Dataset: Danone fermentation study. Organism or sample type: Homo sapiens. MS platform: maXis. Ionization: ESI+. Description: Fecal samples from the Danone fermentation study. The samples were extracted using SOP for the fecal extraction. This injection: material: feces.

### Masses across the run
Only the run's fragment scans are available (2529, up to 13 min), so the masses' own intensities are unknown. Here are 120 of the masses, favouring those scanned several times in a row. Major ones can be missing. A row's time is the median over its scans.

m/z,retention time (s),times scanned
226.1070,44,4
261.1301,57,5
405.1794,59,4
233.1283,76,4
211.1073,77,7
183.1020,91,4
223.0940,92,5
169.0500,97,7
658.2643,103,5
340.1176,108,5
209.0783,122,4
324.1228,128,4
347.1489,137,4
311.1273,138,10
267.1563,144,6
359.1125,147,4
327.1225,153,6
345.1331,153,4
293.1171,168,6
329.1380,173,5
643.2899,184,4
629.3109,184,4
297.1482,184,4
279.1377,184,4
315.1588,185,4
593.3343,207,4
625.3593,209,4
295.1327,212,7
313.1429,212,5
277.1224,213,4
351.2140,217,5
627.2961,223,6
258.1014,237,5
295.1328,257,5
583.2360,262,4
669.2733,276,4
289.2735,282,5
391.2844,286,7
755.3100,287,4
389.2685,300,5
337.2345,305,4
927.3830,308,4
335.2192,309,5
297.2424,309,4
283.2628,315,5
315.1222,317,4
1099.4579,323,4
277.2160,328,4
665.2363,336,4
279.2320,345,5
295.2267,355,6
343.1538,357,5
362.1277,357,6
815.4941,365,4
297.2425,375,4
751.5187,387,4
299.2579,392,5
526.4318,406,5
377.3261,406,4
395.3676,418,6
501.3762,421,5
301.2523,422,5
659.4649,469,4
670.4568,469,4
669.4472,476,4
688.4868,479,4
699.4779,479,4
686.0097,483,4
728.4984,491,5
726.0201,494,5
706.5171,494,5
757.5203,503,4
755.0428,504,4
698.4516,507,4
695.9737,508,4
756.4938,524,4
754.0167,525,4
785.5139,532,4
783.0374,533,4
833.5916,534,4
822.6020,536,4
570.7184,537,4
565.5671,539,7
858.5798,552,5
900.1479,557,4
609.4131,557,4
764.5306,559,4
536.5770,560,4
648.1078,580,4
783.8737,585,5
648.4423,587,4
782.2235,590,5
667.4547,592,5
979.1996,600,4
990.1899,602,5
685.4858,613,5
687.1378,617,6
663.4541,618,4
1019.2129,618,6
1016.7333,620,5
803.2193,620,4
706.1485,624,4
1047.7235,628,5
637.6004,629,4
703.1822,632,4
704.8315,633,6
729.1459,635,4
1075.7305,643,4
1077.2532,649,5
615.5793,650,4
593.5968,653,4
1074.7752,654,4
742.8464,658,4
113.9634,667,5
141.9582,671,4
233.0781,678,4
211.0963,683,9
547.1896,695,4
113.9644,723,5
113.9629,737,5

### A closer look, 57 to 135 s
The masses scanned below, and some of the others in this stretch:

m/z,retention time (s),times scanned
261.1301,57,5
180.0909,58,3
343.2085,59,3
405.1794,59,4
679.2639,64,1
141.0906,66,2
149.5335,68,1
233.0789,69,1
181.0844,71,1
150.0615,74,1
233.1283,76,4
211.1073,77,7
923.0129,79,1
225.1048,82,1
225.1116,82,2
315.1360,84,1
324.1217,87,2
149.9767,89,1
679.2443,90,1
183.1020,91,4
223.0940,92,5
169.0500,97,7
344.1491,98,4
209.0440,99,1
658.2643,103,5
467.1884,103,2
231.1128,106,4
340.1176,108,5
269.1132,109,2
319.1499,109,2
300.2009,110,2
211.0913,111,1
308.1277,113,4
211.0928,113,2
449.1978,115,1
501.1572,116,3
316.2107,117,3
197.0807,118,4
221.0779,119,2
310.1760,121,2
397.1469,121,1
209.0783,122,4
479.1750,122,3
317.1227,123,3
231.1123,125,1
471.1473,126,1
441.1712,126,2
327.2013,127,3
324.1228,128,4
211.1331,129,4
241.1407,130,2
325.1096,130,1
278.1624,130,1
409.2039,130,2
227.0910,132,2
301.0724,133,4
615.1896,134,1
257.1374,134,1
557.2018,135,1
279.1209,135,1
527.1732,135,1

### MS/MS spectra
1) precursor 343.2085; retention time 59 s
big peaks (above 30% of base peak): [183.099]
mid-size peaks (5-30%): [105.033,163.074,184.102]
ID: Ion formula C16H32NaO6+; adduct and structure open.
Peak assignments:
- m/z 105.033 C7H5O+
- m/z 163.074 C10H11O2+
- m/z 183.099 C8H16NaO3+

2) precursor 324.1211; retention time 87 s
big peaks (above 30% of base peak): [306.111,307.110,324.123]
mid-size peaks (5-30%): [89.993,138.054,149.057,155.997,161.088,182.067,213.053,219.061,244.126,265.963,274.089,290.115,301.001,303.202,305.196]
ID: Best ion formula, uncertain: C19H18NO4+. This scan alone may not settle the call.

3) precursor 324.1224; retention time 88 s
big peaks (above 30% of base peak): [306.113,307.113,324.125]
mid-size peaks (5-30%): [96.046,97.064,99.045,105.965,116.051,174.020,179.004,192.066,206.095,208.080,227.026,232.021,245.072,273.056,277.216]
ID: Ion formula C19H18NO4+; adduct and structure open.
Peak assignments:
- m/z 97.064 C6H9O+
- m/z 99.045 C5H7O2+
- m/z 192.066 C10H10NO3+
- m/z 306.113 C19H16NO3+ loss of H2O
- m/z 324.125 precursor

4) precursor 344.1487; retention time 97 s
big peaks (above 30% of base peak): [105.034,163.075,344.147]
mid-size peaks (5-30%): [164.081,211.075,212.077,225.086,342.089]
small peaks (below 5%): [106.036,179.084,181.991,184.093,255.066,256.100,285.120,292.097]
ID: Ion formula C19H22NO5+; adduct and structure open.
Peak assignments:
- m/z 105.034 C7H5O+
- m/z 163.075 C10H11O2+
- m/z 179.084 C14H11+
- m/z 211.075 C14H11O2+
- m/z 292.097 C18H14NO3+
- m/z 344.147 precursor

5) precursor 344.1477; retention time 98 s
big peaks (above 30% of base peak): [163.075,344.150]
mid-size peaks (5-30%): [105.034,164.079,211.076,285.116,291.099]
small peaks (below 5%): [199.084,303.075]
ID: Best ion formula, uncertain: C19H22NO5+.
Peak assignments:
- m/z 105.034 C7H5O+
- m/z 163.075 C10H11O2+
- m/z 211.076 C14H11O2+
- m/z 344.150 precursor

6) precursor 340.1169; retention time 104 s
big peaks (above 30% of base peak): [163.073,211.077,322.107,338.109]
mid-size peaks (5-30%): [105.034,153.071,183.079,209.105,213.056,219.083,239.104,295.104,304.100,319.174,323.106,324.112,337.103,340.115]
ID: Best ion formula, uncertain: C19H18NO5+. This scan alone may not settle the call.

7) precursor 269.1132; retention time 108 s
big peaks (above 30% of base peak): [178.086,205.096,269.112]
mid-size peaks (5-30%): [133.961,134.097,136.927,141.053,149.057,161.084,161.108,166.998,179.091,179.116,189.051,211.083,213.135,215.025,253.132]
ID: Ion formula C12H17N2O5+; adduct and structure open.
Peak assignments:
- m/z 134.097 C9H12N+
- m/z 161.108 C10H13N2+
- m/z 178.086 C10H12NO2+ loss of C2H5NO3
- m/z 269.112 precursor

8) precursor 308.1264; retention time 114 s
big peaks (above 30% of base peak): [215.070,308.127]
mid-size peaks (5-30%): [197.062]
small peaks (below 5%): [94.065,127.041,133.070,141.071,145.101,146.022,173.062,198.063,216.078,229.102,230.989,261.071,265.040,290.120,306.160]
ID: Best ion formula, uncertain: C19H18NO3+. This scan alone may not settle the call.
Peak assignments:
- m/z 94.065 C6H8N+
- m/z 145.101 C11H13+
- m/z 215.070 C13H11O3+ loss of C6H7N
- m/z 229.102 C18H13+ loss of CH5NO3
- m/z 308.127 precursor

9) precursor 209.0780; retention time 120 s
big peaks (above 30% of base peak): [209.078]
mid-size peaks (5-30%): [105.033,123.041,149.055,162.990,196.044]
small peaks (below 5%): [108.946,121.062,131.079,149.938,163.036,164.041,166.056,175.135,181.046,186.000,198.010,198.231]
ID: Best ion formula, uncertain: C9H14NaO4+.

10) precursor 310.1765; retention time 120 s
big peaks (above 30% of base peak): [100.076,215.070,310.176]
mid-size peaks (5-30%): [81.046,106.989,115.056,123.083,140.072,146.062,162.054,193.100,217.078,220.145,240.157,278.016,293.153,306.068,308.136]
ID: Best ion formula, uncertain: C15H24N3O4+. This scan alone may not settle the call.

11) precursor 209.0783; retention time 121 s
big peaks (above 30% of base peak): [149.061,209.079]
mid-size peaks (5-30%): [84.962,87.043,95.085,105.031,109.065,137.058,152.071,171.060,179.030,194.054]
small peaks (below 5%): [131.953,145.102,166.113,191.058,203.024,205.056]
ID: Best ion formula, uncertain: C9H14NaO4+.

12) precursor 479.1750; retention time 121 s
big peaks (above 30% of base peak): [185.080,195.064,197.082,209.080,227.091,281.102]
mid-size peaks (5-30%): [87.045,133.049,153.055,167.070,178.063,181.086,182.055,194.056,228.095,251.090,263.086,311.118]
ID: C20H30O13, [M+H]+: Kelampayoside A or an isomer (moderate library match). COc1cc(OC2OC(COC3OCC(O)(CO)C3O)C(O)C(O)C2O)cc(OC)c1OC. Class: Organic oxygen compounds > Organooxygen compounds.
Peak assignments:
- m/z 133.049 C5H9O4+
- m/z 153.055 C8H9O3+
- m/z 167.070 C9H11O3+
- m/z 178.063 C10H10O3+•
- m/z 181.086 C10H13O3+
- m/z 185.080 C9H13O4+
- m/z 195.064 C10H11O4+
- m/z 209.080 C11H13O4+
- m/z 227.091 C11H15O5+
- m/z 281.102 C14H17O6+

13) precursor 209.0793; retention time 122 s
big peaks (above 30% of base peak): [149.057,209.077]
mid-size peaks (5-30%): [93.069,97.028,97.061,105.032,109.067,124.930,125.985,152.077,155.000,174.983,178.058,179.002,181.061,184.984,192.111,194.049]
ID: Best ion formula, uncertain: C9H14NaO4+. This scan alone may not settle the call.

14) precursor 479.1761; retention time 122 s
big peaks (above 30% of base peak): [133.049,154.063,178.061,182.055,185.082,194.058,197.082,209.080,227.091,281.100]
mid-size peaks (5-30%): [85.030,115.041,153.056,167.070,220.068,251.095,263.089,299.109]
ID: [M+H]+ of C20H30O13; probably Kelampayoside A, COc1cc(OC2OC(COC3OCC(O)(CO)C3O)C(O)C(O)C2O)cc(OC)c1OC or a near isomer. Class: Organooxygen compounds.
Possible structures for C20H30O13 [M+H]+ (probability):
- Kelampayoside A, COc1cc(OC2OC(COC3OCC(O)(CO)C3O)C(O)C(O)C2O)cc(OC)c1OC (0.23)
- COc1cc(OC2OC(COC3OCC(O)C(O)C3O)C(O)C(O)C2O)cc(OC)c1OC (0.03)
- other (0.74)
Peak assignments:
- m/z 133.049 C5H9O4+
- m/z 154.063 C8H10O3+•
- m/z 167.070 C9H11O3+
- m/z 178.061 C10H10O3+•
- m/z 194.058 C10H10O4+•
- m/z 209.080 C11H13O4+
- m/z 227.091 C11H15O5+
- m/z 281.100 C14H17O6+

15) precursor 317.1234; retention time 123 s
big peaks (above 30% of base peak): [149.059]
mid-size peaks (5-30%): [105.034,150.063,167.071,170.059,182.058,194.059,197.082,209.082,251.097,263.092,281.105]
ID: Best ion formula, uncertain: C14H21O8+. Possibly formed in the source.
Peak assignments:
- m/z 105.034 C7H5O+
- m/z 149.059 C9H9O2+
- m/z 197.082 C10H13O4+
- m/z 209.082 C11H13O4+
- m/z 263.092 C14H15O5+ loss of 3 H2O

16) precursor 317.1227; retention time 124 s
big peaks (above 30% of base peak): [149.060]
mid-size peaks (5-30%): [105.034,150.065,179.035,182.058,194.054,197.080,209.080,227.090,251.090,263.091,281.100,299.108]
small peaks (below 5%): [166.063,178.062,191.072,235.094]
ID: Ion formula C14H21O8+; adduct and structure open. Possibly formed in the source.
Peak assignments:
- m/z 105.034 C7H5O+
- m/z 149.060 C9H9O2+
- m/z 197.080 C10H13O4+
- m/z 209.080 C11H13O4+
- m/z 227.090 C11H15O5+ loss of C3H6O3
- m/z 251.090 C13H15O5+
- m/z 263.091 C14H15O5+ loss of 3 H2O
- m/z 281.100 C14H17O6+ loss of 2 H2O

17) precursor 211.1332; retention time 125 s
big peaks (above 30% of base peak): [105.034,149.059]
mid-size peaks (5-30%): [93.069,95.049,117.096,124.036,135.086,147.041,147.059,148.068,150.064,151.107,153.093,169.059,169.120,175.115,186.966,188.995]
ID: Likely formula C12H18O3 ([M+H]+, ion C12H19O3+). This scan alone may not settle the call.
Peak assignments:
- m/z 93.069 C7H9+
- m/z 95.049 C6H7O+
- m/z 105.034 C7H5O+
- m/z 149.059 C9H9O2+

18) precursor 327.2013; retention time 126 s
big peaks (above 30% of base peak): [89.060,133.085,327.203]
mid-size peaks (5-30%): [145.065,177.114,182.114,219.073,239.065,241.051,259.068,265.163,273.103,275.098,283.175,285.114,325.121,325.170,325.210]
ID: Small ions: 89.060 C4H9O2+. Tentative formulas, best first: C14H31O8+, score 0.26. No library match.

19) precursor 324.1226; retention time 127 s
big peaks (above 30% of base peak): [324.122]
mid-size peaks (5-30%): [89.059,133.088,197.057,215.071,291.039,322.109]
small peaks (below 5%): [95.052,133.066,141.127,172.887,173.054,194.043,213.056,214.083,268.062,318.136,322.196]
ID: Best ion formula, uncertain: C19H18NO4+. This scan alone may not settle the call.

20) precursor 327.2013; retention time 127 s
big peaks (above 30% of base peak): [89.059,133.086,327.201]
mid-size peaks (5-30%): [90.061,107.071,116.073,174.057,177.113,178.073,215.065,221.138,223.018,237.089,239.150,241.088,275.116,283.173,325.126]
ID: [M+H]+ of C14H30O8, probably heptaethylene glycol, OCCOCCOCCOCCOCCOCCOCCO. This scan alone may not settle the call.
Possible structures for C14H30O8 [M+H]+ (probability):
- heptaethylene glycol, OCCOCCOCCOCCOCCOCCOCCO (0.71)
- other (0.29)
Peak assignments:
- m/z 89.059 C4H9O2+ (piece *CCOCCO)
- m/z 107.071 C4H11O3+ (piece *OCCOCCO)
- m/z 133.086 C6H13O3+ (piece *CCOCCOCCO)
- m/z 177.113 C8H17O4+ (piece *CCOCCOCCOCCO)
- m/z 221.138 C10H21O5+ (piece *CCOCCOCCOCCOCCO)
- m/z 239.150 C10H23O6+ (piece *OCCOCCOCCOCCOCCO)
- m/z 327.201 precursor

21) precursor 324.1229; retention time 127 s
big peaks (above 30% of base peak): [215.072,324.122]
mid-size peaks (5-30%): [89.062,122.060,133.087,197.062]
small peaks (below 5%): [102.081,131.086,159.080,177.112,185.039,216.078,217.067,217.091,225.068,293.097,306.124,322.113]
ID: Best ion formula, uncertain: C19H18NO4+.
Peak assignments:
- m/z 122.060 C7H8NO+
- m/z 131.086 C10H11+
- m/z 159.080 C11H11O+
- m/z 215.072 C16H9N+•
- m/z 216.078 C13H12O3+•
- m/z 324.122 precursor

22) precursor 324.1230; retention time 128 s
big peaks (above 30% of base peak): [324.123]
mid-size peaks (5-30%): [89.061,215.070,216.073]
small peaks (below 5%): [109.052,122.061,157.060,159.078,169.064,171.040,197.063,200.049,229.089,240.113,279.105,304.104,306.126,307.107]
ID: Best ion formula, uncertain: C19H18NO4+.
Peak assignments:
- m/z 109.052 C6H7NO+•
- m/z 169.064 C12H9O+
- m/z 215.070 C13H11O3+
- m/z 324.123 precursor

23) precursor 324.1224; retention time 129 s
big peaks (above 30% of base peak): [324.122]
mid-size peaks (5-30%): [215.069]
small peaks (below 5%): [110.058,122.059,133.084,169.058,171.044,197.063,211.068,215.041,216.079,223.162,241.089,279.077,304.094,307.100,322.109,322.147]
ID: Best ion formula, uncertain: C19H18NO4+.

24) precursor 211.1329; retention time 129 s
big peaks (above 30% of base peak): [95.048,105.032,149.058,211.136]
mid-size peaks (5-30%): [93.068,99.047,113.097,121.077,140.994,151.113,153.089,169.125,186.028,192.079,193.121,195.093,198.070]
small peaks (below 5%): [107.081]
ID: Ion formula C12H19O3+; adduct and structure open. This scan alone may not settle the call.

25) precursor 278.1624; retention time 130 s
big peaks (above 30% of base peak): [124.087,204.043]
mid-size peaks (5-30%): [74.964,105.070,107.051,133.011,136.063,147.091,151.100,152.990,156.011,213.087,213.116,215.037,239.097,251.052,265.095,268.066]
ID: Small ions: 147.091 C9H11N2+, 105.070 C8H9+. Formula: undetermined. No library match.

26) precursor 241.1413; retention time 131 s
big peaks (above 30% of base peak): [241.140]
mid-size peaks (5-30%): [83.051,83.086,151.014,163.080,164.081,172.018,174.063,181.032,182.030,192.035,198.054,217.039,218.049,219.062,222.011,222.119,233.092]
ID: Best ion formula, uncertain: C11H22NaO4+. This scan alone may not settle the call.

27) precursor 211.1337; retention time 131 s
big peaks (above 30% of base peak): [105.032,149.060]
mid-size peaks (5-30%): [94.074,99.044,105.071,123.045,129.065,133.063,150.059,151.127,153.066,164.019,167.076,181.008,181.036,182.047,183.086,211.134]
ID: Likely formula C12H18O3 ([M+H]+, ion C12H19O3+). This scan alone may not settle the call.
Peak assignments:
- m/z 99.044 C5H7O2+
- m/z 149.060 C9H9O2+
- m/z 211.134 precursor

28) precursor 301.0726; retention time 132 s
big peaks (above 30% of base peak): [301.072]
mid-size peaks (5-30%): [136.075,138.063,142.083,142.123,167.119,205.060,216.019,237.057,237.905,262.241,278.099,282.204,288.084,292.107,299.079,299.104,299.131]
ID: Best ion formula, uncertain: C16H14ClN2O2+. This scan alone may not settle the call.

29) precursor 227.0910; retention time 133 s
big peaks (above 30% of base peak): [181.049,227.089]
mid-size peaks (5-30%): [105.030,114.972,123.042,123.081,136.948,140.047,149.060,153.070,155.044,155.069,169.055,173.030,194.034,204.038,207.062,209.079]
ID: Losses from the precursor: C2H6O to 181.049. Small ions: 153.070 C12H9+, 123.081 C8H11O+. Formula: undetermined. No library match.

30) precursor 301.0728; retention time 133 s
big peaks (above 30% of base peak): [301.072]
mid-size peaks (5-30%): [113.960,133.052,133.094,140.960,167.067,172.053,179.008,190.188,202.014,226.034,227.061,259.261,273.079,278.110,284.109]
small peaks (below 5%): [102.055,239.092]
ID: Best ion formula, uncertain: C16H14ClN2O2+. This scan alone may not settle the call.

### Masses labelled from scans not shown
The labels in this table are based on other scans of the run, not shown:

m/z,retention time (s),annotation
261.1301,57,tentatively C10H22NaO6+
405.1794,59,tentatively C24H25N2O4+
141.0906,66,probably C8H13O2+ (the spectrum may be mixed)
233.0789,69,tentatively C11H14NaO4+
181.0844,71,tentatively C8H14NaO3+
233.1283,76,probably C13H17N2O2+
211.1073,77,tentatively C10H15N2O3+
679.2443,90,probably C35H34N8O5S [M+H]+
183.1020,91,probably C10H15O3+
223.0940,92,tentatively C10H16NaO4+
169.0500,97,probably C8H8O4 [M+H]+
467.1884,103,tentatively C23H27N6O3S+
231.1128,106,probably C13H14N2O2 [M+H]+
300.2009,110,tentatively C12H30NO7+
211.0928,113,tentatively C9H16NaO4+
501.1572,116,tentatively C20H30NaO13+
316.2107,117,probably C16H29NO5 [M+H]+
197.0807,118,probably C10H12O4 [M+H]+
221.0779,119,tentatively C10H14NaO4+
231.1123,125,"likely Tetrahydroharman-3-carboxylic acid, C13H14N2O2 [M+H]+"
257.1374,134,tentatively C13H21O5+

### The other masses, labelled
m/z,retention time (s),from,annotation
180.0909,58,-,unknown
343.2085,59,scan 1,C16H32NaO6+
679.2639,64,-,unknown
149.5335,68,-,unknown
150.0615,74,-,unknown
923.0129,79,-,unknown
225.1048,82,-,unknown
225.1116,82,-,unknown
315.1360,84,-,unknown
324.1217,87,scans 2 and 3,tentatively C19H18NO4+
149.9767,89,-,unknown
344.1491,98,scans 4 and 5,C19H22NO5+
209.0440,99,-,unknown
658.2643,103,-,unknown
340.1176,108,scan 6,tentatively C19H18NO5+
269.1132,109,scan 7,C12H17N2O5+
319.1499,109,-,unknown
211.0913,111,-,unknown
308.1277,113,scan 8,tentatively C19H18NO3+
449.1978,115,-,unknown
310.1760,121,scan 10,tentatively C15H24N3O4+
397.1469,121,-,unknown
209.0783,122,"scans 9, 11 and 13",tentatively C9H14NaO4+
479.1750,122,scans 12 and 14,"likely Kelampayoside A or an isomer, C20H30O13 [M+H]+"
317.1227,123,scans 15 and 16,tentatively C14H21O8+
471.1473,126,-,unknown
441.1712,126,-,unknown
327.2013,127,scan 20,"likely heptaethylene glycol, C14H30O8 [M+H]+, usually a lab contaminant"
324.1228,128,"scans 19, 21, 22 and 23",tentatively C19H18NO4+
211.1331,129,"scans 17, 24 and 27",probably C12H18O3 [M+H]+
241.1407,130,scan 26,tentatively C11H22NaO4+
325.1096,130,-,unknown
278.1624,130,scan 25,unknown
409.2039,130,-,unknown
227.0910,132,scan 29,unknown
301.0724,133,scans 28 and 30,tentatively C16H14ClN2O2+
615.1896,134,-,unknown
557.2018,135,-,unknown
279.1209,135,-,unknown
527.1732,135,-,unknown